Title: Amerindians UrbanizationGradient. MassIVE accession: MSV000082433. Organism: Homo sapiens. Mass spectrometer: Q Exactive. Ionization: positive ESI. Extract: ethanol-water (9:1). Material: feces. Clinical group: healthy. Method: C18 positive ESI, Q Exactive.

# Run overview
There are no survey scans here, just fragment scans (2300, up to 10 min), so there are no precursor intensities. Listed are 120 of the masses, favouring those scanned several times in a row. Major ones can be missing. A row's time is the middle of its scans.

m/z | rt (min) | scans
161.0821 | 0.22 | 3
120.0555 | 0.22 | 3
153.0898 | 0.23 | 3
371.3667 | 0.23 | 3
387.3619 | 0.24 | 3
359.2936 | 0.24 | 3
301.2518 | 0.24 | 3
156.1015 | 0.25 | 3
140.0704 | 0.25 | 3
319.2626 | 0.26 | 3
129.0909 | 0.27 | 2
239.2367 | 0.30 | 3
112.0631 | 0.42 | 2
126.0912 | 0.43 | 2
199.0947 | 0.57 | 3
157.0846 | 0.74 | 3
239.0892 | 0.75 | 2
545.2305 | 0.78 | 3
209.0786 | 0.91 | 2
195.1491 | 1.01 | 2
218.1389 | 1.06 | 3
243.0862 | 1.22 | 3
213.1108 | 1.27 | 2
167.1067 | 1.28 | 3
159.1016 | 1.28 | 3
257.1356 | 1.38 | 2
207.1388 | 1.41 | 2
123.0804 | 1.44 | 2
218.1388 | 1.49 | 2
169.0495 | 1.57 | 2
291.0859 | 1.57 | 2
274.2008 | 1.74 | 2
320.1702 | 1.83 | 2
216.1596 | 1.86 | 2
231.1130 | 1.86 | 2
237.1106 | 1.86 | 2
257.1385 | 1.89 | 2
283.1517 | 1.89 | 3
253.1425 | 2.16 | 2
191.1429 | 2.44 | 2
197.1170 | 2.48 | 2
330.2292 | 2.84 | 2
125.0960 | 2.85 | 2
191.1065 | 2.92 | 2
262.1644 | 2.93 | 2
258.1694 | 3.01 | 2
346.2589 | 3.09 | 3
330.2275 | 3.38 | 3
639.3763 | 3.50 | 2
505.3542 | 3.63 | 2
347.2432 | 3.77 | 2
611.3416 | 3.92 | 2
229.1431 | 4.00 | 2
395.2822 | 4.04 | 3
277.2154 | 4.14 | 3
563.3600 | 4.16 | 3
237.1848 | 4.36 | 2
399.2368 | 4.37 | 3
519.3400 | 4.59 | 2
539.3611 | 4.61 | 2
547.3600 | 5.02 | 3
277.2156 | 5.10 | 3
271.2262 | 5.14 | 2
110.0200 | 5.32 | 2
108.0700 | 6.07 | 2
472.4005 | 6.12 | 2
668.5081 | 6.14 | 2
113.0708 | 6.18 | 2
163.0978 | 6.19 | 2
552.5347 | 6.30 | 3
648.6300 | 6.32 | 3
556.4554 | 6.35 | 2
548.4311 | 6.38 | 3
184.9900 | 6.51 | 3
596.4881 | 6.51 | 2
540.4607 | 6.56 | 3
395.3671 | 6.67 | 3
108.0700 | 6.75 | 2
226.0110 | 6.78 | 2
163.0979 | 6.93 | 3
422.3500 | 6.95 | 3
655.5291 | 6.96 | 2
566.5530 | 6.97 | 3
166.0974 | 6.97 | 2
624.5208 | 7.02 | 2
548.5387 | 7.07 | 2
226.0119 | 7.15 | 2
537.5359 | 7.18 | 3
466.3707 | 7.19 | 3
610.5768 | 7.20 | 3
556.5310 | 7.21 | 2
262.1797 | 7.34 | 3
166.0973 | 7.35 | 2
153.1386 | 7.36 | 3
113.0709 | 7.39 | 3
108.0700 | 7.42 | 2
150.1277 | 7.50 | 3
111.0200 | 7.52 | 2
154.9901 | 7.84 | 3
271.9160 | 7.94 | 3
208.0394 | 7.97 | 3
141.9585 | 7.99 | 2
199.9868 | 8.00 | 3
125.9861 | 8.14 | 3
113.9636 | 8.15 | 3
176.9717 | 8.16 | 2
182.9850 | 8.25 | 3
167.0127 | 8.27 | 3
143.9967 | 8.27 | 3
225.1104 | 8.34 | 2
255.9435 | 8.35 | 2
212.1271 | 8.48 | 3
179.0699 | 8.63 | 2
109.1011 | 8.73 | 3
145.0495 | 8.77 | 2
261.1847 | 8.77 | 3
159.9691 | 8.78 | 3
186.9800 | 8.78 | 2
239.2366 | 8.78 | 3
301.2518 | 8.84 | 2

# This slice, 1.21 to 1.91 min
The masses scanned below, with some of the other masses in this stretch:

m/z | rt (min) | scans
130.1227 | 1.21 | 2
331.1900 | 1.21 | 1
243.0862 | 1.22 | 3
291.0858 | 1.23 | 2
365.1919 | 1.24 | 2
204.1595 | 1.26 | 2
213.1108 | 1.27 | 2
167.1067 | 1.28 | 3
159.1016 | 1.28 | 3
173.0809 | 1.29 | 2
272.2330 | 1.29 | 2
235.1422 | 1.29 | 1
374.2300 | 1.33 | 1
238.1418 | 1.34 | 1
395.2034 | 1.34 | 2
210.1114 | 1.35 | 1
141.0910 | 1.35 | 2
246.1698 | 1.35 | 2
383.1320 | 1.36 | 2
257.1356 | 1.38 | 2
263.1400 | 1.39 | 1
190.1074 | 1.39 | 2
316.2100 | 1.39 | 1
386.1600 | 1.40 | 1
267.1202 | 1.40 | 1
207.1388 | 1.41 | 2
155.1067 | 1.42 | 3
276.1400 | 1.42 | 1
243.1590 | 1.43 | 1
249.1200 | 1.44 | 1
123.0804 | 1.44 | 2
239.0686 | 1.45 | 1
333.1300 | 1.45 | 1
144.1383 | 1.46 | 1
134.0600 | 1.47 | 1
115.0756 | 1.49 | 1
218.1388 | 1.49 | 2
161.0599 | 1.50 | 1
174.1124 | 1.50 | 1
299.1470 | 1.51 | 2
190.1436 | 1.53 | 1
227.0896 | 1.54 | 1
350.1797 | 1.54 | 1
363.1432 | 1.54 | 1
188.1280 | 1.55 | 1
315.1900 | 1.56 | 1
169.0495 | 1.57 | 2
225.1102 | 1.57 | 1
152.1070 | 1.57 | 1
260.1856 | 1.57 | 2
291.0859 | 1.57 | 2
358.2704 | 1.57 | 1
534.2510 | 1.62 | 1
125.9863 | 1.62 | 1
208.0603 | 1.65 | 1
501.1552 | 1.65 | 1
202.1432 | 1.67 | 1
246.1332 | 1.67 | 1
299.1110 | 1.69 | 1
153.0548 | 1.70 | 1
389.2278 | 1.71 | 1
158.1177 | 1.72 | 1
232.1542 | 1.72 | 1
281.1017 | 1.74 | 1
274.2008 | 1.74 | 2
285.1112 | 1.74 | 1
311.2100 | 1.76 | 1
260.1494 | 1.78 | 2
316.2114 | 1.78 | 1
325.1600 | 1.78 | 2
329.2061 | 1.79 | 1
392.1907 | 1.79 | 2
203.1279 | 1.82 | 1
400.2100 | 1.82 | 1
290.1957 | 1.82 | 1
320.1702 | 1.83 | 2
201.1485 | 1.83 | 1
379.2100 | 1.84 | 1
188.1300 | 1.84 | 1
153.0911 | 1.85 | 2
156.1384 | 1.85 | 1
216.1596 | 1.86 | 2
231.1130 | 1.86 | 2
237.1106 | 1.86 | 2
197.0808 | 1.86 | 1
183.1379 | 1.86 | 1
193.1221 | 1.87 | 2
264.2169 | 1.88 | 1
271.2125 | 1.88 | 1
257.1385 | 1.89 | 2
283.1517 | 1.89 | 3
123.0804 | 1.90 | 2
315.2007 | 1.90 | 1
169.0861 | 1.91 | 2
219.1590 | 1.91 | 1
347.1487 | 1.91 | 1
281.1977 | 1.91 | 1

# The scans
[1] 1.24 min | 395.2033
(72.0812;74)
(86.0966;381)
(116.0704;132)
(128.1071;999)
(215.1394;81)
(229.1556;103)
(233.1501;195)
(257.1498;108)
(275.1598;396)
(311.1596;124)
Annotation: Ion formula probably C16H31N2O9+. (p = 0.64).
Peak formulas, by exact mass: 311.1596: C15H23N2O5+; 275.1598: C12H23N2O5+; 257.1498: C12H21N2O4+; 233.1501: C10H21N2O4+; 229.1556: C11H21N2O3+; 215.1394: C10H19N2O3+; 128.1071: C7H14NO+; 116.0704: C5H10NO2+; 86.0966: C5H12N+; 72.0812: C4H10N+

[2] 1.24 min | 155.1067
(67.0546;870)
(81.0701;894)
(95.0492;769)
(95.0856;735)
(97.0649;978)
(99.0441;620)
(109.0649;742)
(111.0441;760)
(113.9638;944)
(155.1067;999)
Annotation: Likely formula C9H14O2 ([M+H]+, ion C9H15O2+). (p = 0.90).
Peak formulas, by exact mass: 155.1067: precursor; 111.0441: C6H7O2+; 109.0649: C7H9O+; 99.0441: C5H7O2+; 97.0649: C6H9O+; 95.0856: C7H11+; 95.0492: C6H7O+; 81.0701: C6H9+; 67.0546: C5H7+

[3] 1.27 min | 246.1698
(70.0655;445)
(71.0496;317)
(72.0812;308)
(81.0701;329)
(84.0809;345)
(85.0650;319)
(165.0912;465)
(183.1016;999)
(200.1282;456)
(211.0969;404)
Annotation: Ion formula probably C12H24NO4+. (p = 0.71).
Peak formulas, by exact mass: 200.1282: C10H18NO3+; 183.1016: C10H15O3+; 165.0912: C10H13O2+; 85.0650: C5H9O+; 81.0701: C6H9+; 71.0496: C4H7O+

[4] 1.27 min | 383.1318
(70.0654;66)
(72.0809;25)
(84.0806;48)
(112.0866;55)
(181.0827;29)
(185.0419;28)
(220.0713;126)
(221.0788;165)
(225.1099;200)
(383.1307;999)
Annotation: Neutral losses: C6H10O5 to 221.0788. By mass alone: 112.0866 C5H10N3+, 84.0806 C5H10N+, 72.0809 C4H10N+, 70.0654 C4H8N+. Possible markers: 84.0806 (lysine or pipecolate immonium), 70.0654 (proline immonium). Candidate ion formulas, none certain: C14H19N6O7+ 0.13. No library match.

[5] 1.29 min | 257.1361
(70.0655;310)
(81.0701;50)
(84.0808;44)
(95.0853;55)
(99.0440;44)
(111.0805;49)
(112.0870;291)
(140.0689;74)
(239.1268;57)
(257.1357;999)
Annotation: Neutral losses: H2O to 239.1268. By mass alone: 95.0853 C7H11+, 84.0808 C5H10N+, 81.0701 C6H9+, 70.0655 C4H8N+. Possible markers: 70.0655 (proline immonium). No confident formula. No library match.

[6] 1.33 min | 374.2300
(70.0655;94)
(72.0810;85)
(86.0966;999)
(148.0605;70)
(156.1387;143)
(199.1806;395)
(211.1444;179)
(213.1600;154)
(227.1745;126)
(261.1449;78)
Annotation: Tentatively Ile-Ile-Glu, CCC(C)C(N)C(=O)NC(C(=O)NC(CCC(=O)O)C(=O)O)C(C)CC or a related isomer (C17H31N3O6, [M+H]+). (p = 0.51).
Peak formulas, by exact mass: 261.1449: C11H21N2O5+; 227.1745: C12H23N2O2+; 213.1600: C11H21N2O2+; 211.1444: C11H19N2O2+; 199.1806: C11H23N2O+; 156.1387: C9H18NO+; 148.0605: C5H10NO4+; 86.0966: C5H12N+; 72.0810: C4H10N+; 70.0655: C4H8N+
Candidates for C17H31N3O6 [M+H]+, with the chance of each: Ile-Ile-Glu, CCC(C)C(N)C(=O)NC(C(=O)NC(CCC(=O)O)C(=O)O)C(C)CC (0.16); Leu-Leu-Glu, CC(C)CC(N)C(=O)NC(CC(C)C)C(=O)NC(CCC(=O)O)C(=O)O (0.10); Ile-Leu-Glu, CCC(C)C(N)C(=O)NC(CC(C)C)C(=O)NC(CCC(=O)O)C(=O)O (0.07); Leu-Ile-Glu, CCC(C)C(NC(=O)C(N)CC(C)C)C(=O)NC(CCC(=O)O)C(=O)O (0.05); something else (0.62)

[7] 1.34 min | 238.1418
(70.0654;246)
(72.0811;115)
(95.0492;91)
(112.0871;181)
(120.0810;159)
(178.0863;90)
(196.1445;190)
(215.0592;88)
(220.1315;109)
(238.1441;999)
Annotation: Neutral losses: H2O to 220.1315. By mass alone: 72.0811 C4H10N+, 70.0654 C4H8N+. Possible markers: 70.0654 (proline immonium). No confident formula. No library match.

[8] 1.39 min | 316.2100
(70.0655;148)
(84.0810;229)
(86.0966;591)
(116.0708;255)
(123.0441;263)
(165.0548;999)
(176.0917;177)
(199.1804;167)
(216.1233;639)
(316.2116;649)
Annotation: Ion formula probably C16H30NO5+. (p = 0.60).
Peak formulas, by exact mass: 316.2116: precursor; 216.1233: C10H18NO4+; 176.0917: C7H14NO4+; 165.0548: C9H9O3+; 123.0441: C7H7O2+; 116.0708: C5H10NO2+; 86.0966: C5H12N+; 84.0810: C5H10N+; 70.0655: C4H8N+

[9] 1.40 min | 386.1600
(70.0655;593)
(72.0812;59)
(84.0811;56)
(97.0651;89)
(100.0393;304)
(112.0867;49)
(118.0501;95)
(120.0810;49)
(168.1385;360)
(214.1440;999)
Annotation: Likely formula C14H28NO9P ([M+H]+, ion C14H29NO9P+). (p = 0.75).
Peak formulas, by exact mass: 214.1440: C11H20NO3+; 168.1385: C10H18NO+; 120.0810: C8H10N+; 118.0501: C4H8NO3+; 100.0393: C4H6NO2+; 97.0651: C6H9O+; 84.0811: C5H10N+; 72.0812: C4H10N+; 70.0655: C4H8N+
Candidates for C14H28NO9P [M+H]+, with the chance of each: CCCCCCCC(=O)NC(COP(=O)(O)OCC(O)CO)C(=O)O (in silico) (0.15); something else (0.85)

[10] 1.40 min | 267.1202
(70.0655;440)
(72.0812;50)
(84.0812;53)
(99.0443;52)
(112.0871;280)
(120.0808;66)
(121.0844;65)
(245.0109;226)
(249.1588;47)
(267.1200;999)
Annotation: By mass alone: 120.0808 C8H10N+, 99.0443 C5H7O2+, 84.0812 C5H10N+, 72.0812 C4H10N+, 70.0655 C4H8N+. Possible markers: 120.0808 (phenylalanine immonium), 70.0655 (proline immonium). No confident formula. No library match.

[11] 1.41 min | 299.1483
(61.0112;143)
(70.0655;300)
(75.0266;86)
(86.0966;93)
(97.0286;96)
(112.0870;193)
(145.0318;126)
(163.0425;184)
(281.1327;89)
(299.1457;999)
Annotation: By mass alone: 97.0286 C5H5O2+, 86.0966 C5H12N+, 70.0655 C4H8N+. Possible markers: 86.0966 (leucine or isoleucine immonium), 70.0655 (proline immonium). No confident formula. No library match.

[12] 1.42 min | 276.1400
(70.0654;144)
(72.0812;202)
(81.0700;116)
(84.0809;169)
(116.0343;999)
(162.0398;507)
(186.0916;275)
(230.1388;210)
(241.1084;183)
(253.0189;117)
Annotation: By mass alone: 84.0809 C5H10N+, 81.0700 C6H9+, 72.0812 C4H10N+, 70.0654 C4H8N+. Possible markers: 84.0809 (lysine or pipecolate immonium). No confident formula. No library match.

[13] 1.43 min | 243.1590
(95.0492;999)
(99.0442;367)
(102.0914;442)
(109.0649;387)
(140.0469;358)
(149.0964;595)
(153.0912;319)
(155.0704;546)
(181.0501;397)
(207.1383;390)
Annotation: Neutral losses: 2 H2O to 207.1383. No confident formula. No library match.

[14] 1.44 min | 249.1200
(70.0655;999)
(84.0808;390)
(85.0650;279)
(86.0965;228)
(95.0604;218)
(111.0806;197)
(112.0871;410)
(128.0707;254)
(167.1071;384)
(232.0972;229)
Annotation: By mass alone: 95.0604 C5H7N2+, 86.0965 C5H12N+, 84.0808 C5H10N+, 70.0655 C4H8N+. Possible markers: 86.0965 (leucine or isoleucine immonium), 84.0808 (lysine or pipecolate immonium), 70.0655 (proline immonium). No confident formula. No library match.

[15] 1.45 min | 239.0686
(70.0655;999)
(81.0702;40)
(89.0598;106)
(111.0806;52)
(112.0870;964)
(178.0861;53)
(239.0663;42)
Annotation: By mass alone: 89.0598 C4H9O2+, 70.0655 C4H8N+. Possible markers: 70.0655 (proline immonium). No confident formula. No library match.

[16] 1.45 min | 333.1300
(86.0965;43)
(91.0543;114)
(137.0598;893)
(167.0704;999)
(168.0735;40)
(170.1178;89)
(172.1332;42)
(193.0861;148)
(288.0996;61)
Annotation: The ion at 167.0704 would be the monomer if this is a proton-bound dimer. By mass alone: 91.0543 C7H7+. Candidate ion formulas, none certain: C13H21N2O8+ 0.16. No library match.

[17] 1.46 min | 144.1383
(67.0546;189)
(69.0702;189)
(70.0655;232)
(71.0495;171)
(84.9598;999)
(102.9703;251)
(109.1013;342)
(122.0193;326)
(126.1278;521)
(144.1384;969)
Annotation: Likely formula C8H17NO ([M+H]+, ion C8H18NO+).

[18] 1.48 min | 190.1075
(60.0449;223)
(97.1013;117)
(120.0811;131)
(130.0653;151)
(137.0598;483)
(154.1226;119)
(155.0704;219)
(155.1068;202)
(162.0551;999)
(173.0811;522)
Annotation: The ion is C8H16NO4+. This scan alone may not settle the call. (p = 0.97).
Peak formulas, by exact mass: 173.0811: C8H13O4+; 155.0704: C8H11O3+; 137.0598: C8H9O2+; 97.1013: C7H13+

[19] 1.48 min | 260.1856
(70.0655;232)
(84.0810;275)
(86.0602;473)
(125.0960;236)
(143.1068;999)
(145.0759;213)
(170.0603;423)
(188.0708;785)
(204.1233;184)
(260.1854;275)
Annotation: Ion formula probably C13H26NO4+. (p = 0.81).
Peak formulas, by exact mass: 260.1854: precursor; 204.1233: C9H18NO4+; 143.1068: C8H15O2+; 86.0602: C4H8NO+; 84.0810: C5H10N+; 70.0655: C4H8N+

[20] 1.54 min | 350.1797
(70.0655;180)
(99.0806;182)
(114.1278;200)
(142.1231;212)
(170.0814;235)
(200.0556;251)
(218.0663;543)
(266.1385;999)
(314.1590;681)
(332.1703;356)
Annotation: Likely formula C15H27NO8 ([M+H]+, ion C15H28NO8+). (p = 0.97).
Peak formulas, by exact mass: 332.1703: C15H26NO7+; 314.1590: C15H24NO6+; 266.1385: C14H20NO4+; 218.0663: C8H12NO6+; 170.0814: C8H12NO3+; 142.1231: C8H16NO+; 114.1278: C7H16N+; 99.0806: C6H11O+; 70.0655: C4H8N+

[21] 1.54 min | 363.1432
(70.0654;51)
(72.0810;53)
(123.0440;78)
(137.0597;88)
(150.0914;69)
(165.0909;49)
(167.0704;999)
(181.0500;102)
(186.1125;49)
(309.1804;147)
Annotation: Likely formula C19H22O7 ([M+H]+, ion C19H23O7+). (p = 0.91).
Peak formulas, by exact mass: 181.0500: C9H9O4+; 167.0704: C9H11O3+; 165.0909: C10H13O2+; 137.0597: C8H9O2+; 123.0440: C7H7O2+

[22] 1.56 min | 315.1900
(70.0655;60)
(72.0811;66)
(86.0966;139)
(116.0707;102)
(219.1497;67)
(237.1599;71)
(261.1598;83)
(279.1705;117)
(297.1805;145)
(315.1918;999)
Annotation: The ion is C15H27N2O5+. (p = 0.97).
Peak formulas, by exact mass: 315.1918: precursor; 297.1805: C15H25N2O4+; 279.1705: C15H23N2O3+; 261.1598: C15H21N2O2+; 237.1599: C13H21N2O2+; 219.1497: C13H19N2O+; 116.0707: C5H10NO2+; 86.0966: C5H12N+; 72.0811: C4H10N+; 70.0655: C4H8N+

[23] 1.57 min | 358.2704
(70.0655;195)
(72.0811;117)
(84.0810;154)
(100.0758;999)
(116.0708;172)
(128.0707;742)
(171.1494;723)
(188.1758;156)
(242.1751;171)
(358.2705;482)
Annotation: By mass alone: 116.0708 C5H10NO2+, 84.0810 C5H10N+, 72.0811 C4H10N+, 70.0655 C4H8N+. Possible markers: 84.0810 (lysine or pipecolate immonium), 70.0655 (proline immonium). Candidate ion formulas, none certain: C18H36N3O4+ 0.22. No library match.

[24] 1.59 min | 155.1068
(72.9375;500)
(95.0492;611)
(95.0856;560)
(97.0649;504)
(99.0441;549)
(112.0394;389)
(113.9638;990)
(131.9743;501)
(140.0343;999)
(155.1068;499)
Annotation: Neutral losses: C4H8 to 99.0441, C2H4O2 to 95.0856. By mass alone: 95.0856 C7H11+. No confident formula. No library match.

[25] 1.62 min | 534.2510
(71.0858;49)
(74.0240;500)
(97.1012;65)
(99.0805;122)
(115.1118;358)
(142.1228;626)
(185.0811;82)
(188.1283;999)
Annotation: By mass alone: 97.1012 C7H13+, 74.0240 C2H4NO2+. Candidate ion formulas, none certain: C28H40NO7S+ 0.33; C24H40NO12+ 0.10. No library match.

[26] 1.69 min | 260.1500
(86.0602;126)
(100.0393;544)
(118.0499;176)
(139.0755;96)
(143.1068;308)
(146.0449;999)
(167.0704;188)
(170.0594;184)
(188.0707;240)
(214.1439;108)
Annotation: Likely formula C12H21NO5 ([M+H]+, ion C12H22NO5+). (p = 0.89). Likely class: Carboxylic acids and derivatives.
Peak formulas, by exact mass: 214.1439: C11H20NO3+; 167.0704: C9H11O3+; 146.0449: C5H8NO4+; 143.1068: C8H15O2+; 139.0755: C8H11O2+; 118.0499: C4H8NO3+; 100.0393: C4H6NO2+; 86.0602: C4H8NO+

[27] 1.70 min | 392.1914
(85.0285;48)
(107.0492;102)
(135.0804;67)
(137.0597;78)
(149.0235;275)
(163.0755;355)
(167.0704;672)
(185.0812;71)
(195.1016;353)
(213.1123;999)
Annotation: Tentatively Dihydrosyringin, COc1cc(CCCO)cc(OC)c1OC1OC(CO)C(O)C(O)C1O or a related isomer (C17H26O9, [M+NH4]+). (p = 0.62). Likely class: Organooxygen compounds.
Peak formulas, by exact mass: 213.1123: C11H17O4+; 195.1016: C11H15O3+; 185.0812: C9H13O4+; 167.0704: C9H11O3+; 163.0755: C10H11O2+; 149.0235: C8H5O3+; 137.0597: C8H9O2+; 135.0804: C9H11O+; 107.0492: C7H7O+; 85.0285: C4H5O2+

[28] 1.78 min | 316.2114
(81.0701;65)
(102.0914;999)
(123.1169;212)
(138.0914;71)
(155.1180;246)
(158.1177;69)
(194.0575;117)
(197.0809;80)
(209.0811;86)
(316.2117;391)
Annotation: Likely formula C16H29NO5 ([M+H]+, ion C16H30NO5+). This scan alone may not settle the call. (p = 0.91).
Peak formulas, by exact mass: 316.2117: precursor; 158.1177: C8H16NO2+; 138.0914: C8H12NO+; 123.1169: C9H15+; 102.0914: C5H12NO+; 81.0701: C6H9+
Candidates for C16H29NO5 [M+H]+, with the chance of each: COC(=O)CCC(=O)OCCN1C(C)(C)CC(O)CC1(C)C (0.40); C=C(CC(=O)OC)OOCCN1C(C)(C)CC(O)CC1(C)C (0.04); something else (0.56)

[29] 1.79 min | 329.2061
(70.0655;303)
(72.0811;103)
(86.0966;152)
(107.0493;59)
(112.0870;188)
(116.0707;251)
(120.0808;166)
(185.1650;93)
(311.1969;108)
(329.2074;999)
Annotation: Ion formula probably C16H29N2O5+. (p = 0.59). Likely class: Carboxylic acids and derivatives.
Peak formulas, by exact mass: 329.2074: precursor; 311.1969: C16H27N2O4+; 185.1650: C10H21N2O+; 120.0808: C8H10N+; 116.0707: C5H10NO2+; 107.0493: C7H7O+; 86.0966: C5H12N+; 72.0811: C4H10N+; 70.0655: C4H8N+
Candidates for C16H28N2O5 [M+H]+, with the chance of each: CC(C)CC(NC(=O)OC(C)(C)C)C(=O)N1CCCC1C(=O)O (0.31); CCC(C)C(NC(=O)OC(C)(C)C)C(=O)N1CCCC1C(=O)O (0.04); something else (0.65)

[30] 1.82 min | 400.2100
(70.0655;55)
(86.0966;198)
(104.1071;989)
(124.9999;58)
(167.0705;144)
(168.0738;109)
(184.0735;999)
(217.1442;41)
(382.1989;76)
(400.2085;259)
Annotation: Tentatively the lipid LPC 8:0;O (C16H34NO8P, [M+H]+). (p = 0.61).
Peak formulas, by exact mass: 400.2085: precursor; 382.1989: C16H33NO7P+; 217.1442: C11H21O4+; 184.0735: C5H15NO4P+; 167.0705: C9H11O3+; 124.9999: C2H6O4P+; 104.1071: C5H14NO+; 86.0966: C5H12N+; 70.0655: C4H8N+

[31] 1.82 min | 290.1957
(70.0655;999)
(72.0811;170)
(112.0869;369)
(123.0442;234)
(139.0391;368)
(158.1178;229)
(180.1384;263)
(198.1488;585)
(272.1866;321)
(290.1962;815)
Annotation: Ion formula probably C14H28NO5+. (p = 0.79).
Peak formulas, by exact mass: 290.1962: precursor; 272.1866: C14H26NO4+; 198.1488: C11H20NO2+; 180.1384: C11H18NO+; 158.1178: C8H16NO2+; 139.0391: C7H7O3+; 123.0442: C7H7O2+; 72.0811: C4H10N+; 70.0655: C4H8N+

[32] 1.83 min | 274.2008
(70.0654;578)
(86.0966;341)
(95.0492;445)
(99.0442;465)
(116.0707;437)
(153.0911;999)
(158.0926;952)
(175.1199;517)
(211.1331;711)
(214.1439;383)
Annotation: Ion formula probably C14H28NO4+. This scan alone may not settle the call. (p = 0.80).
Peak formulas, by exact mass: 214.1439: C11H20NO3+; 211.1331: C12H19O3+; 99.0442: C5H7O2+; 95.0492: C6H7O+

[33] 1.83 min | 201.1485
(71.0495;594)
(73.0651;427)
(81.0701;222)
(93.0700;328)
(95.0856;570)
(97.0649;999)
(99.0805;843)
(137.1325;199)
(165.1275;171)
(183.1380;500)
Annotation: Likely formula C11H20O3 ([M+H]+, ion C11H21O3+). (p = 0.87).
Peak formulas, by exact mass: 183.1380: C11H19O2+; 165.1275: C11H17O+; 137.1325: C10H17+; 99.0805: C6H11O+; 97.0649: C6H9O+; 95.0856: C7H11+; 93.0700: C7H9+; 81.0701: C6H9+; 73.0651: C4H9O+; 71.0495: C4H7O+

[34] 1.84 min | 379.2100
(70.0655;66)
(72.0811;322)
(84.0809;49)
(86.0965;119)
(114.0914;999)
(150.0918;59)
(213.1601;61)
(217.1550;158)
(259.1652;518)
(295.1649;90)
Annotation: Likely formula C16H30N2O8 ([M+H]+, ion C16H31N2O8+). (p = 0.98). Likely class: Carboxylic acids and derivatives.
Peak formulas, by exact mass: 295.1649: C15H23N2O4+; 259.1652: C12H23N2O4+; 217.1550: C10H21N2O3+; 213.1601: C11H21N2O2+; 150.0918: C9H12NO+; 114.0914: C6H12NO+; 86.0965: C5H12N+; 84.0809: C5H10N+; 72.0811: C4H10N+; 70.0655: C4H8N+

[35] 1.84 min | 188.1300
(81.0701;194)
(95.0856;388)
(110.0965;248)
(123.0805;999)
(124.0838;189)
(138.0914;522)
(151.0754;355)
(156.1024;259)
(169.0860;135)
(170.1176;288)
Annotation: By mass alone: 156.1024 C8H14NO2+, 110.0965 C7H12N+, 95.0856 C7H11+, 81.0701 C6H9+. No confident formula. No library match.

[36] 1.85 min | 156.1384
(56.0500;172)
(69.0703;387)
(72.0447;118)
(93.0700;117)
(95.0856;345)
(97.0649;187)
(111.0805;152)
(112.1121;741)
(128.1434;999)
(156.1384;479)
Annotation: The ion is C9H18NO+. (p = 0.98).
Peak formulas, by exact mass: 156.1384: precursor; 128.1434: C8H18N+; 112.1121: C7H14N+; 111.0805: C7H11O+; 97.0649: C6H9O+; 95.0856: C7H11+; 93.0700: C7H9+; 72.0447: C3H6NO+; 69.0703: C5H9+; 56.0500: C3H6N+

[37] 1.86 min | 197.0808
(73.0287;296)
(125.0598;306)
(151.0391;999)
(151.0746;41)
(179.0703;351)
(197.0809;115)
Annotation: Tentatively beta-Hydroxypropiovanillone, COc1cc(C(=O)CCO)ccc1O (C10H12O4, [M+H]+). (p = 0.57). Likely class: Organooxygen compounds.
Peak formulas, by exact mass: 197.0809: precursor; 179.0703: C10H11O3+; 151.0746: C9H11O2+; 151.0391: C8H7O3+; 125.0598: C7H9O2+; 73.0287: C3H5O2+
Candidates for C10H12O4 [M+H]+, with the chance of each: beta-Hydroxypropiovanillone, COc1cc(C(=O)CCO)ccc1O (0.57); 3-hydroxy-1-(3-hydroxy-4-methoxyphenyl)propan-1-one, COc1ccc(C(=O)CCO)cc1O (0.03); something else (0.40)

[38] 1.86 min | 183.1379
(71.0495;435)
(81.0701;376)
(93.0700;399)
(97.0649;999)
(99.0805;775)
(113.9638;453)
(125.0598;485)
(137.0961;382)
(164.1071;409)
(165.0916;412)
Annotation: Appears at about the same time as scan 33, and together they fit one molecule, C11H20O3, as [M+H]+ there and [M+H-H2O]+ here. That would make the ion C11H19O2+.
Peak formulas, by exact mass: 137.0961: C9H13O+; 125.0598: C7H9O2+; 99.0805: C6H11O+; 97.0649: C6H9O+; 93.0700: C7H9+; 81.0701: C6H9+; 71.0495: C4H7O+

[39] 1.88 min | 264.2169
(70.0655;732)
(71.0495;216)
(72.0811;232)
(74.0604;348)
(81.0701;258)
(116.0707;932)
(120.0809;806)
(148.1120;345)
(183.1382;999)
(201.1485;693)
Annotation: Ion formula probably C13H30NO4+. (p = 0.71).
Peak formulas, by exact mass: 201.1485: C11H21O3+; 183.1382: C11H19O2+; 81.0701: C6H9+; 71.0495: C4H7O+

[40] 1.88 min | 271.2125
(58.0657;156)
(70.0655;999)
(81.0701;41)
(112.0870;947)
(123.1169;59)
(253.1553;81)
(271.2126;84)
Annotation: By mass alone: 70.0655 C4H8N+, 58.0657 C3H8N+. Possible markers: 70.0655 (proline immonium). Candidate ion formulas, none certain: C13H27N4O2+ 0.32. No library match.

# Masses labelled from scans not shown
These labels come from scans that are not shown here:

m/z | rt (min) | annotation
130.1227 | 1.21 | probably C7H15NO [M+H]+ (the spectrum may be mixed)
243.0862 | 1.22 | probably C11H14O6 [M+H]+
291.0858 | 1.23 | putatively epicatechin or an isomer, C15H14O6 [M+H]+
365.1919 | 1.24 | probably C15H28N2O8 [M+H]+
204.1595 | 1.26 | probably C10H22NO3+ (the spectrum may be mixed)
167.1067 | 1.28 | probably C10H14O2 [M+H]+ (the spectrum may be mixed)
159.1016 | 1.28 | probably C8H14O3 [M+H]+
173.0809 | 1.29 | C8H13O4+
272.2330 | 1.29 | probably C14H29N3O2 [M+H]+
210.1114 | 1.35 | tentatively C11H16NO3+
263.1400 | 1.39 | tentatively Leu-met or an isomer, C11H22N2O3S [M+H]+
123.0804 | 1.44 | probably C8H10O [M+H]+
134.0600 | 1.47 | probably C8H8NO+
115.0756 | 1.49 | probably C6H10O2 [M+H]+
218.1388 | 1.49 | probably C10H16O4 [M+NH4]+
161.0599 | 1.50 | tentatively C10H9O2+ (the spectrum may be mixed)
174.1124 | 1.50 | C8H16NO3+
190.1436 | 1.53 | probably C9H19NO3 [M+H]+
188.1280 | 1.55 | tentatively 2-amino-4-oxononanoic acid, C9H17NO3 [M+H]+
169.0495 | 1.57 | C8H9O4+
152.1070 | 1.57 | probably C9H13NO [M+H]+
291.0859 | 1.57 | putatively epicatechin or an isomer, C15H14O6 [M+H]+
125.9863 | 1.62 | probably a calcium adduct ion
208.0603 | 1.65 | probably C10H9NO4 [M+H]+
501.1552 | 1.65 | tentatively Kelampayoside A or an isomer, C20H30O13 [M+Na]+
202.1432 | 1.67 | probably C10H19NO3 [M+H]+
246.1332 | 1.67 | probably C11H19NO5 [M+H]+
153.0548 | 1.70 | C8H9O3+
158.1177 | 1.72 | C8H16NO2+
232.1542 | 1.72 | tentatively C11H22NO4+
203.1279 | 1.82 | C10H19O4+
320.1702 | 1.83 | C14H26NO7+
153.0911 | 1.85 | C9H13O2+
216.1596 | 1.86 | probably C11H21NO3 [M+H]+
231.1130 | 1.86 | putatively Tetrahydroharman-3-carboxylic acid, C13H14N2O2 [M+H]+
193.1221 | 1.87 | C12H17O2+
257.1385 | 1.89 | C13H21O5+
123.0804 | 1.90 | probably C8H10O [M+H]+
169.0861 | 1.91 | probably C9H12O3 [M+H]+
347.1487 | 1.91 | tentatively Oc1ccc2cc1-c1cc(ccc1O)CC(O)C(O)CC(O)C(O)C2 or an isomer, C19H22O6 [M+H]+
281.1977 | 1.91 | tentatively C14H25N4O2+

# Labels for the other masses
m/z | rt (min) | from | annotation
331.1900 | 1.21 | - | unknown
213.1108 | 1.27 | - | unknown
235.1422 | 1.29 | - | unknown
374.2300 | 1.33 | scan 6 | tentatively Ile-Ile-Glu or an isomer, C17H31N3O6 [M+H]+
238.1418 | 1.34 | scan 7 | unknown
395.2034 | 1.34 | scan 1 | tentatively C16H31N2O9+
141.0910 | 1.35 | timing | probably [M+H-H2O]+ of the molecule that gives 159.1016 (C8H14O3)
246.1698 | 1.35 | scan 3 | tentatively C12H24NO4+
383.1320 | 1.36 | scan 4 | unknown
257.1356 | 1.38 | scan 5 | unknown
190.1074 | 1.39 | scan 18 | probably C8H16NO4+
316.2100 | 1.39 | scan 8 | tentatively C16H30NO5+
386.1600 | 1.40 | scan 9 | probably C14H28NO9P [M+H]+
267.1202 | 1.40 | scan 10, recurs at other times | unknown (perhaps background, or a peak's tail)
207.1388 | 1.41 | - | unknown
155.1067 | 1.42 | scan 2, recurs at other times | probably C9H14O2 [M+H]+ (perhaps background, or a peak's tail)
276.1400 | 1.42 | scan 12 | unknown
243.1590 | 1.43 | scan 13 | unknown
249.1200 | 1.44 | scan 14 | unknown
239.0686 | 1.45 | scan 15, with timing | probably [M+K]+ of the molecule that gives 218.1388 (C10H16O4)
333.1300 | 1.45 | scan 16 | unknown
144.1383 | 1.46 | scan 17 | probably C8H17NO [M+H]+
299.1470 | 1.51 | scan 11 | unknown
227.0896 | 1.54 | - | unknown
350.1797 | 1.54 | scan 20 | probably C15H27NO8 [M+H]+
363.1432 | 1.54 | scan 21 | probably C19H22O7 [M+H]+
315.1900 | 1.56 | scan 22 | C15H27N2O5+
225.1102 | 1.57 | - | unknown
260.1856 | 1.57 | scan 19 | tentatively C13H26NO4+
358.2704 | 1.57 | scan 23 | unknown
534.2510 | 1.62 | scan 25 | unknown
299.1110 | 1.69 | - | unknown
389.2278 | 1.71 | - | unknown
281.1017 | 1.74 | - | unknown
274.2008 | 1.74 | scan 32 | tentatively C14H28NO4+
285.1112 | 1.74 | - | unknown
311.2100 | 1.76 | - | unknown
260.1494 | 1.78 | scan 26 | probably C12H21NO5 [M+H]+
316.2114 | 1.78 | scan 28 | probably C16H29NO5 [M+H]+
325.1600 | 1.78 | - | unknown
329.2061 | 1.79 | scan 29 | tentatively C16H29N2O5+
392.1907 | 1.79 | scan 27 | tentatively Dihydrosyringin or an isomer, C17H26O9 [M+NH4]+
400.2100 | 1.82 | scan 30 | tentatively LPC 8:0;O, C16H34NO8P [M+H]+
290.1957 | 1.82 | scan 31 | tentatively C14H28NO5+
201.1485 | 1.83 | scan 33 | probably C11H20O3 [M+H]+
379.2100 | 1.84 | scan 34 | probably C16H30N2O8 [M+H]+
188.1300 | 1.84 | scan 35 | unknown
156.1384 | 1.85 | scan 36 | C9H18NO+
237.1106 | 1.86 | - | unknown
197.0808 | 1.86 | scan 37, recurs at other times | tentatively beta-Hydroxypropiovanillone, C10H12O4 [M+H]+ (perhaps background, or a peak's tail)
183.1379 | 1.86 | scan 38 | probably C11H18O2 [M+H]+
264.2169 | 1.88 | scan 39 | tentatively C13H30NO4+
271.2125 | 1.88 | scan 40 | unknown
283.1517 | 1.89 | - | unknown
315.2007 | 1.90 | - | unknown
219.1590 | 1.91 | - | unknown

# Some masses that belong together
- At 1.28 min, 2 masses probably come from one molecule, C8H14O3: 159.1016 [M+H]+ and 141.0910 [M+H-H2O]+.
- At 1.49 min, 2 masses probably come from one molecule, C10H16O4: 218.1388 [M+NH4]+ and 239.0686 [M+K]+.